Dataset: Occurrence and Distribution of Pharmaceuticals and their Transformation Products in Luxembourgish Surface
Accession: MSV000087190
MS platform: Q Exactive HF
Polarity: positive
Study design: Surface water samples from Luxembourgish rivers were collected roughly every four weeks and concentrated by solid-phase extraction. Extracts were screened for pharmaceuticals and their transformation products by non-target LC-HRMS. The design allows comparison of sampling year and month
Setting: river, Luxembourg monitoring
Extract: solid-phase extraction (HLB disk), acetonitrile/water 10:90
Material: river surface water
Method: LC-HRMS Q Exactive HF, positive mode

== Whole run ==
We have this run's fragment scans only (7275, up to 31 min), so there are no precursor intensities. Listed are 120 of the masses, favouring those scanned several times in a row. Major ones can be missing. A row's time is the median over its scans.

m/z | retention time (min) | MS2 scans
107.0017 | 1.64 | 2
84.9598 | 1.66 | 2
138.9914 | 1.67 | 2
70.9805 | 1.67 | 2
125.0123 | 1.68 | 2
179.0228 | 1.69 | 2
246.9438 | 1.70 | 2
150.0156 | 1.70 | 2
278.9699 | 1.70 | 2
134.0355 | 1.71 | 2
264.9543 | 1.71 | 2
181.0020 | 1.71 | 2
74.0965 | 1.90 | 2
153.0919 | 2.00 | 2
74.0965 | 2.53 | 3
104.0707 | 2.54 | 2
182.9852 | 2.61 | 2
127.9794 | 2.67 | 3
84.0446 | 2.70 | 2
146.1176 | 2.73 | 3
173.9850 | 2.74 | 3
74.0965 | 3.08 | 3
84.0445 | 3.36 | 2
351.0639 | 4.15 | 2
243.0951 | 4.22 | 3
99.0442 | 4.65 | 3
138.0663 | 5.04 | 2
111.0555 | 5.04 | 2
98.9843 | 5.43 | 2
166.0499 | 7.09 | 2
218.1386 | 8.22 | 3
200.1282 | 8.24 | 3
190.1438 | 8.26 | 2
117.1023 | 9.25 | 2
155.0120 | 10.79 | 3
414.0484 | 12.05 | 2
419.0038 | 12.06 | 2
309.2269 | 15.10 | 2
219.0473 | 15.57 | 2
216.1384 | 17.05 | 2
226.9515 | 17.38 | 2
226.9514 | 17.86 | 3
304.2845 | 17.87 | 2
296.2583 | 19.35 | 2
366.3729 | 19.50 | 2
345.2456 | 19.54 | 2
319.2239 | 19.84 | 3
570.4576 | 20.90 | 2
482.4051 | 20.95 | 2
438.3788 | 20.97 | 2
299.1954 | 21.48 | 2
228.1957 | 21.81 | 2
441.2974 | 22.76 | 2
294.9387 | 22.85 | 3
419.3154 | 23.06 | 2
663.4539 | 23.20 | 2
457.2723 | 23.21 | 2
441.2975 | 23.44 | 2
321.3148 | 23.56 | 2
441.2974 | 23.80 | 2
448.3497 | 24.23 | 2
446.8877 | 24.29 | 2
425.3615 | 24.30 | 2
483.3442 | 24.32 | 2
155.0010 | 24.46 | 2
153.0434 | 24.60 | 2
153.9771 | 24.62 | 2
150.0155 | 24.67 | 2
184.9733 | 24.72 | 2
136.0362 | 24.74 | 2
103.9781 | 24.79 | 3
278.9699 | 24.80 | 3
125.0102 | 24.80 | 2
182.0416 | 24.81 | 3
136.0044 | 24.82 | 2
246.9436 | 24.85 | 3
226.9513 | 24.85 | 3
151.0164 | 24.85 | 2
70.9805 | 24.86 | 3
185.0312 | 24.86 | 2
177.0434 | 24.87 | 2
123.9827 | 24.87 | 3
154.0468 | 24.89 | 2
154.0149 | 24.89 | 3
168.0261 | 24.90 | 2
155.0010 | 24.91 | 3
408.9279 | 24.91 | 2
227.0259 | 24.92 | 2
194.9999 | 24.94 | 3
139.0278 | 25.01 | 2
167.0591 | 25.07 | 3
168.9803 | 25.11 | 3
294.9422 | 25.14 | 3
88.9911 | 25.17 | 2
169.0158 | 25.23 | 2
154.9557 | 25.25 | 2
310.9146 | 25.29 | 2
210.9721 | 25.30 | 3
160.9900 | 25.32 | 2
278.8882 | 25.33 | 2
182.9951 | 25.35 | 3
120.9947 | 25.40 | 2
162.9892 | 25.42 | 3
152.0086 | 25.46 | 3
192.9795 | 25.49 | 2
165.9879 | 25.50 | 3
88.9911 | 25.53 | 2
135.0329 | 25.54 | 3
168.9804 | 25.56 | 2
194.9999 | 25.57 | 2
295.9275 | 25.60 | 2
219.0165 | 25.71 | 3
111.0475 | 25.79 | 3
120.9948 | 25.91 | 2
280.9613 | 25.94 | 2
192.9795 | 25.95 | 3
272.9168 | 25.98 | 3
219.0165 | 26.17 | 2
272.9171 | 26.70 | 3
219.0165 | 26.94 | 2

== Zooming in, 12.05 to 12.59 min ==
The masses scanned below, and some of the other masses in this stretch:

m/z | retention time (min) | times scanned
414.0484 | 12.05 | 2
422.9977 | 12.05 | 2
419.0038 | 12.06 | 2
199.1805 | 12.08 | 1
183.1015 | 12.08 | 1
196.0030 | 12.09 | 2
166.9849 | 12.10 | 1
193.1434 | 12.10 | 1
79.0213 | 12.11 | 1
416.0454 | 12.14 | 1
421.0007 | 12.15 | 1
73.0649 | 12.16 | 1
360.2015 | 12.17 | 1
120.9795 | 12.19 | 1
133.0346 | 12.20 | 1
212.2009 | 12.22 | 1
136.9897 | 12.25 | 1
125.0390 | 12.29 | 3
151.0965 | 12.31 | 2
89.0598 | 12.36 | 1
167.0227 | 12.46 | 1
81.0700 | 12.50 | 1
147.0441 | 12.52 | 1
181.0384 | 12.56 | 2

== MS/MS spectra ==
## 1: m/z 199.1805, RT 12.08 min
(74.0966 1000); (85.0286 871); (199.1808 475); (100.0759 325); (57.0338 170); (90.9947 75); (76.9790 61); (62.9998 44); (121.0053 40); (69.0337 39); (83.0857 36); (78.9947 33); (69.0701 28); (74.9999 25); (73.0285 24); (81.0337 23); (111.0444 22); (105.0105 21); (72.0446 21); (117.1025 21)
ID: C11H23N2O+; most likely C11H22N2O as [M+H]+. No structure assigned. Confidence 0.86. Class: Organic carbonic acids and derivatives.
Structure candidates for C11H22N2O [M+H]+, most likely first:
  38% 3-cyclohexyl-1,1-diethylurea, CCN(CC)C(=O)NC1CCCCC1
  4% 1,1-diethyl-3-(3-methylcyclopentyl)urea, CCN(CC)C(=O)NC1CCC(C)C1
  4% 3-(2-cyclopropylpropan-2-yl)-1,1-diethylurea, CCN(CC)C(=O)NC(C)(C)C1CC1
  54% other
Annotated peaks:
  m/z 57.0338 C3H5O+ (C8H18N2 lost)
  m/z 74.0966 C4H12N+ (C7H11NO lost)
  m/z 100.0759 C5H10NO+ (C6H13N lost)
  m/z 199.1808 C11H23N2O+ (precursor)

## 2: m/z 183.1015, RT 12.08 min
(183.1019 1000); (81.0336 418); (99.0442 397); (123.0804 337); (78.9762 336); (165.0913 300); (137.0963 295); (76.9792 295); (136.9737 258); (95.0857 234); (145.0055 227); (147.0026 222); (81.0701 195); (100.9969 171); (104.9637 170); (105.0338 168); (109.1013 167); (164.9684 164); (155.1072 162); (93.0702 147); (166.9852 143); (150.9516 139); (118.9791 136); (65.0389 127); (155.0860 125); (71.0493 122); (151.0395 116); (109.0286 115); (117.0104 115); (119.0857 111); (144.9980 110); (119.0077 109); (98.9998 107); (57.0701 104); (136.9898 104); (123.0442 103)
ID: Mass differences fit H2O to 165.0913, CH2O2 to 137.0963, C2H4O2 to 123.0804, C2H2O3 to 109.1013. Ranked ion formulas (unconfirmed): C10H15O3+ 0.83. The first would be C10H14O3 as [M+H]+. Assuming C10H15O3+: fragment formulas: 165.0913 C10H13O2+, 155.1072 C9H15O2+, 137.0963 C9H13O+, 123.0804 C8H11O+, 123.0442 C7H7O2+, 119.0857 C9H11+, 109.1013 C8H13+, 109.0286 C6H5O2+, 105.0338 C7H5O+, 99.0442 C5H7O2+, 95.0857 C7H11+, 93.0702 C7H9+, 81.0701 C6H9+, 81.0336 C5H5O+, 71.0493 C4H7O+, 65.0389 C5H5+, 57.0701 C4H9+. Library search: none.

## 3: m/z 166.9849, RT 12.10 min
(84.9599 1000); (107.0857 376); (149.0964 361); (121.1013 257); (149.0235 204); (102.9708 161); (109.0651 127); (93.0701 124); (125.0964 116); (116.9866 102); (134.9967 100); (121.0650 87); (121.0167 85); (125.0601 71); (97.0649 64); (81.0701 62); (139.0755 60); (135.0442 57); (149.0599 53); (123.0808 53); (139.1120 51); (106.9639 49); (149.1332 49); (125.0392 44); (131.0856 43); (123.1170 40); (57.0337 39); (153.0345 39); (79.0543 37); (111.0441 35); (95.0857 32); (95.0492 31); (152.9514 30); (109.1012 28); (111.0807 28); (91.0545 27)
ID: Formula: undetermined. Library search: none.

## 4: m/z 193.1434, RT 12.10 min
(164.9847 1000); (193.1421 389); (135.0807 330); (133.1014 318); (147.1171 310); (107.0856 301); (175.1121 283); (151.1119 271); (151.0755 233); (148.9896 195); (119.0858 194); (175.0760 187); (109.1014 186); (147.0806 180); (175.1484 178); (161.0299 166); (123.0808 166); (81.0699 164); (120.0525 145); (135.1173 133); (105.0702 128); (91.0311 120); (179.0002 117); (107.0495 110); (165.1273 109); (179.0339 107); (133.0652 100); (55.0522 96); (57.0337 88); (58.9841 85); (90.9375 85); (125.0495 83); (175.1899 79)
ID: Best ion formula, uncertain: C9H21O4+. This scan alone may not settle the call.

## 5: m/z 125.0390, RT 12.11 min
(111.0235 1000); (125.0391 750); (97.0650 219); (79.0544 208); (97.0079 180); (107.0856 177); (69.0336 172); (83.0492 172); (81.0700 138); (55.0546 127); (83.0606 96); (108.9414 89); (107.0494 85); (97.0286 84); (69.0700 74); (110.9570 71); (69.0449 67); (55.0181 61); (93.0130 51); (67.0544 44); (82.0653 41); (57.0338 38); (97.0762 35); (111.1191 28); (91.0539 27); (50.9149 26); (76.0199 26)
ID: Mass differences fit C2H4 to 97.0079. Formula: undetermined. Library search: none.

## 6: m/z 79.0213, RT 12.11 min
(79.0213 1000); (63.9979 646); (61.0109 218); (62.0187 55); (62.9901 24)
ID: C2H6OS, seen as [M+H]+; assigned to Dimethyl sulfoxide, C[S+](C)[O-]. Confidence 0.90.
Structure candidates for C2H6OS [M+H]+, most likely first:
  90% Dimethyl sulfoxide, C[S+](C)[O-]
  10% other
Annotated peaks:
  m/z 61.0109 C2H5S+ (H2O lost)
  m/z 79.0213 C2H7OS+ (precursor)

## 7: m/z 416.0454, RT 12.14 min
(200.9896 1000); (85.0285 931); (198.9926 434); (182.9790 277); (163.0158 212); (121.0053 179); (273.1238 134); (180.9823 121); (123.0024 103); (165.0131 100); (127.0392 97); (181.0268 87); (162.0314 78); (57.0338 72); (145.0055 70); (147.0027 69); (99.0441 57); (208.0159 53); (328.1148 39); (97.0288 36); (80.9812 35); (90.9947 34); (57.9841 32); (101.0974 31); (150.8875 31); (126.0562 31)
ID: Best ion formula, uncertain: C12H23Cl3NO8+. The selected precursor is its M+2 isotope peak. Confidence 0.81.

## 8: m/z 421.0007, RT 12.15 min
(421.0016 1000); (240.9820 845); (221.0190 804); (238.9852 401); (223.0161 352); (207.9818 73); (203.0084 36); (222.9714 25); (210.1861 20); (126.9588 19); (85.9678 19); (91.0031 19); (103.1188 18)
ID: [M+Na]+ of C12H19Cl3O8; a weak lead is Sucralose, OCC1OC(OC2(CCl)OC(CCl)C(O)C2O)C(O)C(O)C1Cl or something close to it. The selected precursor is its M+2 isotope peak. Confidence 0.57.

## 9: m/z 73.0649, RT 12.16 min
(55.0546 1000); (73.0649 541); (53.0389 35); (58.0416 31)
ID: C4H9O+; most likely C4H8O as [M+H]+. No structure assigned. Confidence 0.95. Class: Organooxygen compounds.
Structure candidates for C4H8O [M+H]+, most likely first:
  47% Butanone, CCC(C)=O
  11% 2-methylpropanal, CC(C)C=O
  42% other
Annotated peaks:
  m/z 55.0546 C4H7+ (H2O lost)
  m/z 73.0649 C4H9O+ (precursor)

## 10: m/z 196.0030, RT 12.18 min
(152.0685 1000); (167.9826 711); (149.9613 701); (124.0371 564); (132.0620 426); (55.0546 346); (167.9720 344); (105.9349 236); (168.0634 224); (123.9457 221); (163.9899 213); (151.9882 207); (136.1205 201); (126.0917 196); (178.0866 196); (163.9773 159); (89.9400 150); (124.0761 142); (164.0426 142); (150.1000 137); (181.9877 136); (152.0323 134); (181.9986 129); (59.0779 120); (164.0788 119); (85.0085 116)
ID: Probably not a sample metabolite as such: iron adduct ion, FeC4H12O5+. Confidence 0.97.

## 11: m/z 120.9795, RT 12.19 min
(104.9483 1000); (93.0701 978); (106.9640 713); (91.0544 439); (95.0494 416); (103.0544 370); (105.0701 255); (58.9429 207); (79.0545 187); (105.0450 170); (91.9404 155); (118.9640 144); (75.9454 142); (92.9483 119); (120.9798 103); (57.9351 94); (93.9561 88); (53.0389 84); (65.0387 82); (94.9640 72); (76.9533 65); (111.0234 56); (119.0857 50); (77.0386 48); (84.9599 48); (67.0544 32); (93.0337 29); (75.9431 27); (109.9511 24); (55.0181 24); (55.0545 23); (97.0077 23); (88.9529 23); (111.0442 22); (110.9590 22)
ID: Probably not a sample metabolite as such: nickel adduct ion, NiC2H7O2+. Confidence 0.88.

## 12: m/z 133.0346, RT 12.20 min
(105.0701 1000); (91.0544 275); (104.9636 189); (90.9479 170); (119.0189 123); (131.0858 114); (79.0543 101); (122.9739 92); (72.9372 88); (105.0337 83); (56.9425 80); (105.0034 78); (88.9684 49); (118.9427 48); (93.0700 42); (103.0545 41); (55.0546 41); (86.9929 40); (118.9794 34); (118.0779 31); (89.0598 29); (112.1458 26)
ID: Formula: undetermined. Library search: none.

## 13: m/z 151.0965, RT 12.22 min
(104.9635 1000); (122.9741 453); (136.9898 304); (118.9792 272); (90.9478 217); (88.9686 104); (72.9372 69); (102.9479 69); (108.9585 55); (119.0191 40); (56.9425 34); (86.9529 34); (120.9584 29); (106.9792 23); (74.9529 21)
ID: C6H15O4+; most likely C6H14O4 as [M+H]+. No structure assigned. Some main peaks are unassigned, so the spectrum may be mixed.

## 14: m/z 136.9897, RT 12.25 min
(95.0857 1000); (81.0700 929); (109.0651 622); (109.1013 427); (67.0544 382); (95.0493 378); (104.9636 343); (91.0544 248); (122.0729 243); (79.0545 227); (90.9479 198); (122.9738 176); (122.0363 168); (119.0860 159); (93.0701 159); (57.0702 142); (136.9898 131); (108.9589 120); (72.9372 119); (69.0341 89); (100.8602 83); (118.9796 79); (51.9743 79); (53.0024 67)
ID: Probably not a sample metabolite as such: iron adduct ion, FeC2H9O3+. This scan alone may not settle the call. Confidence 0.95.

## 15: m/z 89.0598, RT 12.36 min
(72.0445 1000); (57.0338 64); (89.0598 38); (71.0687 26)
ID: Best ion formula, uncertain: C4H9O2+. Some main peaks are unassigned, so the spectrum may be mixed.

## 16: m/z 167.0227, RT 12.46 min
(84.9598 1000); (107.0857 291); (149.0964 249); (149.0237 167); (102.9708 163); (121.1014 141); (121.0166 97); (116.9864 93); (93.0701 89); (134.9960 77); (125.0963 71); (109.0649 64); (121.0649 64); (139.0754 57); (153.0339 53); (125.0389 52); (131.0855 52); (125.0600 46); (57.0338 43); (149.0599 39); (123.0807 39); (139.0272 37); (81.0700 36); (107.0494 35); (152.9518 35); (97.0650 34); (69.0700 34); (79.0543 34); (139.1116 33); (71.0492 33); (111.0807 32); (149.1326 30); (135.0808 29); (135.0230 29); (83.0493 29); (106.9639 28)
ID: Formula: undetermined. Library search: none.

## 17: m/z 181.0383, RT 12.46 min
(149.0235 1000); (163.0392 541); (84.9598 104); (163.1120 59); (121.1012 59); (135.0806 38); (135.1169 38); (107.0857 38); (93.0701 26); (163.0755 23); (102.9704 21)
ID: Probably not a sample metabolite as such: calcium adduct ion, CaC4H13O5+. Confidence 0.87.

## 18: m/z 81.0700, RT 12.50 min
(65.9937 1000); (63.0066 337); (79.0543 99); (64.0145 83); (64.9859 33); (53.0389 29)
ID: Ion formula C6H9+; adduct and structure open. Possibly formed in the source.

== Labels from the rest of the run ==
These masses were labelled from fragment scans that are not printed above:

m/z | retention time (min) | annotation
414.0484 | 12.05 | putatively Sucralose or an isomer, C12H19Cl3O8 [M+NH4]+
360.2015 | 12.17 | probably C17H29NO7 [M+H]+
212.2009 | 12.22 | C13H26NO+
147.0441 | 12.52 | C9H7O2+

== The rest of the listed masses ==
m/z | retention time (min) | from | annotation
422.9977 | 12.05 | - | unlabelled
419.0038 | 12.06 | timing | probably [M+Na]+ of the molecule that gives 414.0484 (putatively Sucralose or an isomer)
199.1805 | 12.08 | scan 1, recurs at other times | probably C11H22N2O [M+H]+ (perhaps background, or a peak's tail)
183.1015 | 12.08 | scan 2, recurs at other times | unlabelled (perhaps background, or a peak's tail)
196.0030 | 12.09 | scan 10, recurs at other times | probably an iron adduct ion (perhaps background, or a peak's tail)
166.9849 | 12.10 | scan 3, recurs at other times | unlabelled (perhaps background, or a peak's tail)
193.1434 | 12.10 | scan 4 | tentatively C9H21O4+
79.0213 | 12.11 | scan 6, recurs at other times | Dimethyl sulfoxide, C2H6OS [M+H]+, usually a lab contaminant (perhaps background, or a peak's tail)
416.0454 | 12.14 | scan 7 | perhaps an isotope peak of C12H23Cl3NO8+
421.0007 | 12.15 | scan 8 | perhaps an isotope peak of C12H19Cl3NaO8+
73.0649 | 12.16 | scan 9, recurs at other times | probably C4H8O [M+H]+ (perhaps background, or a peak's tail)
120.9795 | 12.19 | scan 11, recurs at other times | probably a nickel adduct ion (perhaps background, or a peak's tail)
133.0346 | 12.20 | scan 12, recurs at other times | unlabelled (perhaps background, or a peak's tail)
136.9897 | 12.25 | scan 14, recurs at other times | probably an iron adduct ion (perhaps background, or a peak's tail)
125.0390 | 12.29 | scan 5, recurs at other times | unlabelled (perhaps background, or a peak's tail)
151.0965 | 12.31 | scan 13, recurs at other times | probably C6H14O4 [M+H]+ (the spectrum may be mixed) (perhaps background, or a peak's tail)
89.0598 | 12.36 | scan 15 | tentatively C4H9O2+ (the spectrum may be mixed)
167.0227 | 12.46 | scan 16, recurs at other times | unlabelled (perhaps background, or a peak's tail)
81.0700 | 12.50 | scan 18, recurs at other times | probably C6H9+ (perhaps background, or a peak's tail)
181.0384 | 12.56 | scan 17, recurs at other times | probably a calcium adduct ion (perhaps background, or a peak's tail)

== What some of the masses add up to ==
- At 12.05 min, 2 masses probably come from one molecule, putatively Sucralose or an isomer (C12H19Cl3O8): 414.0484 [M+NH4]+ and 419.0038 [M+Na]+.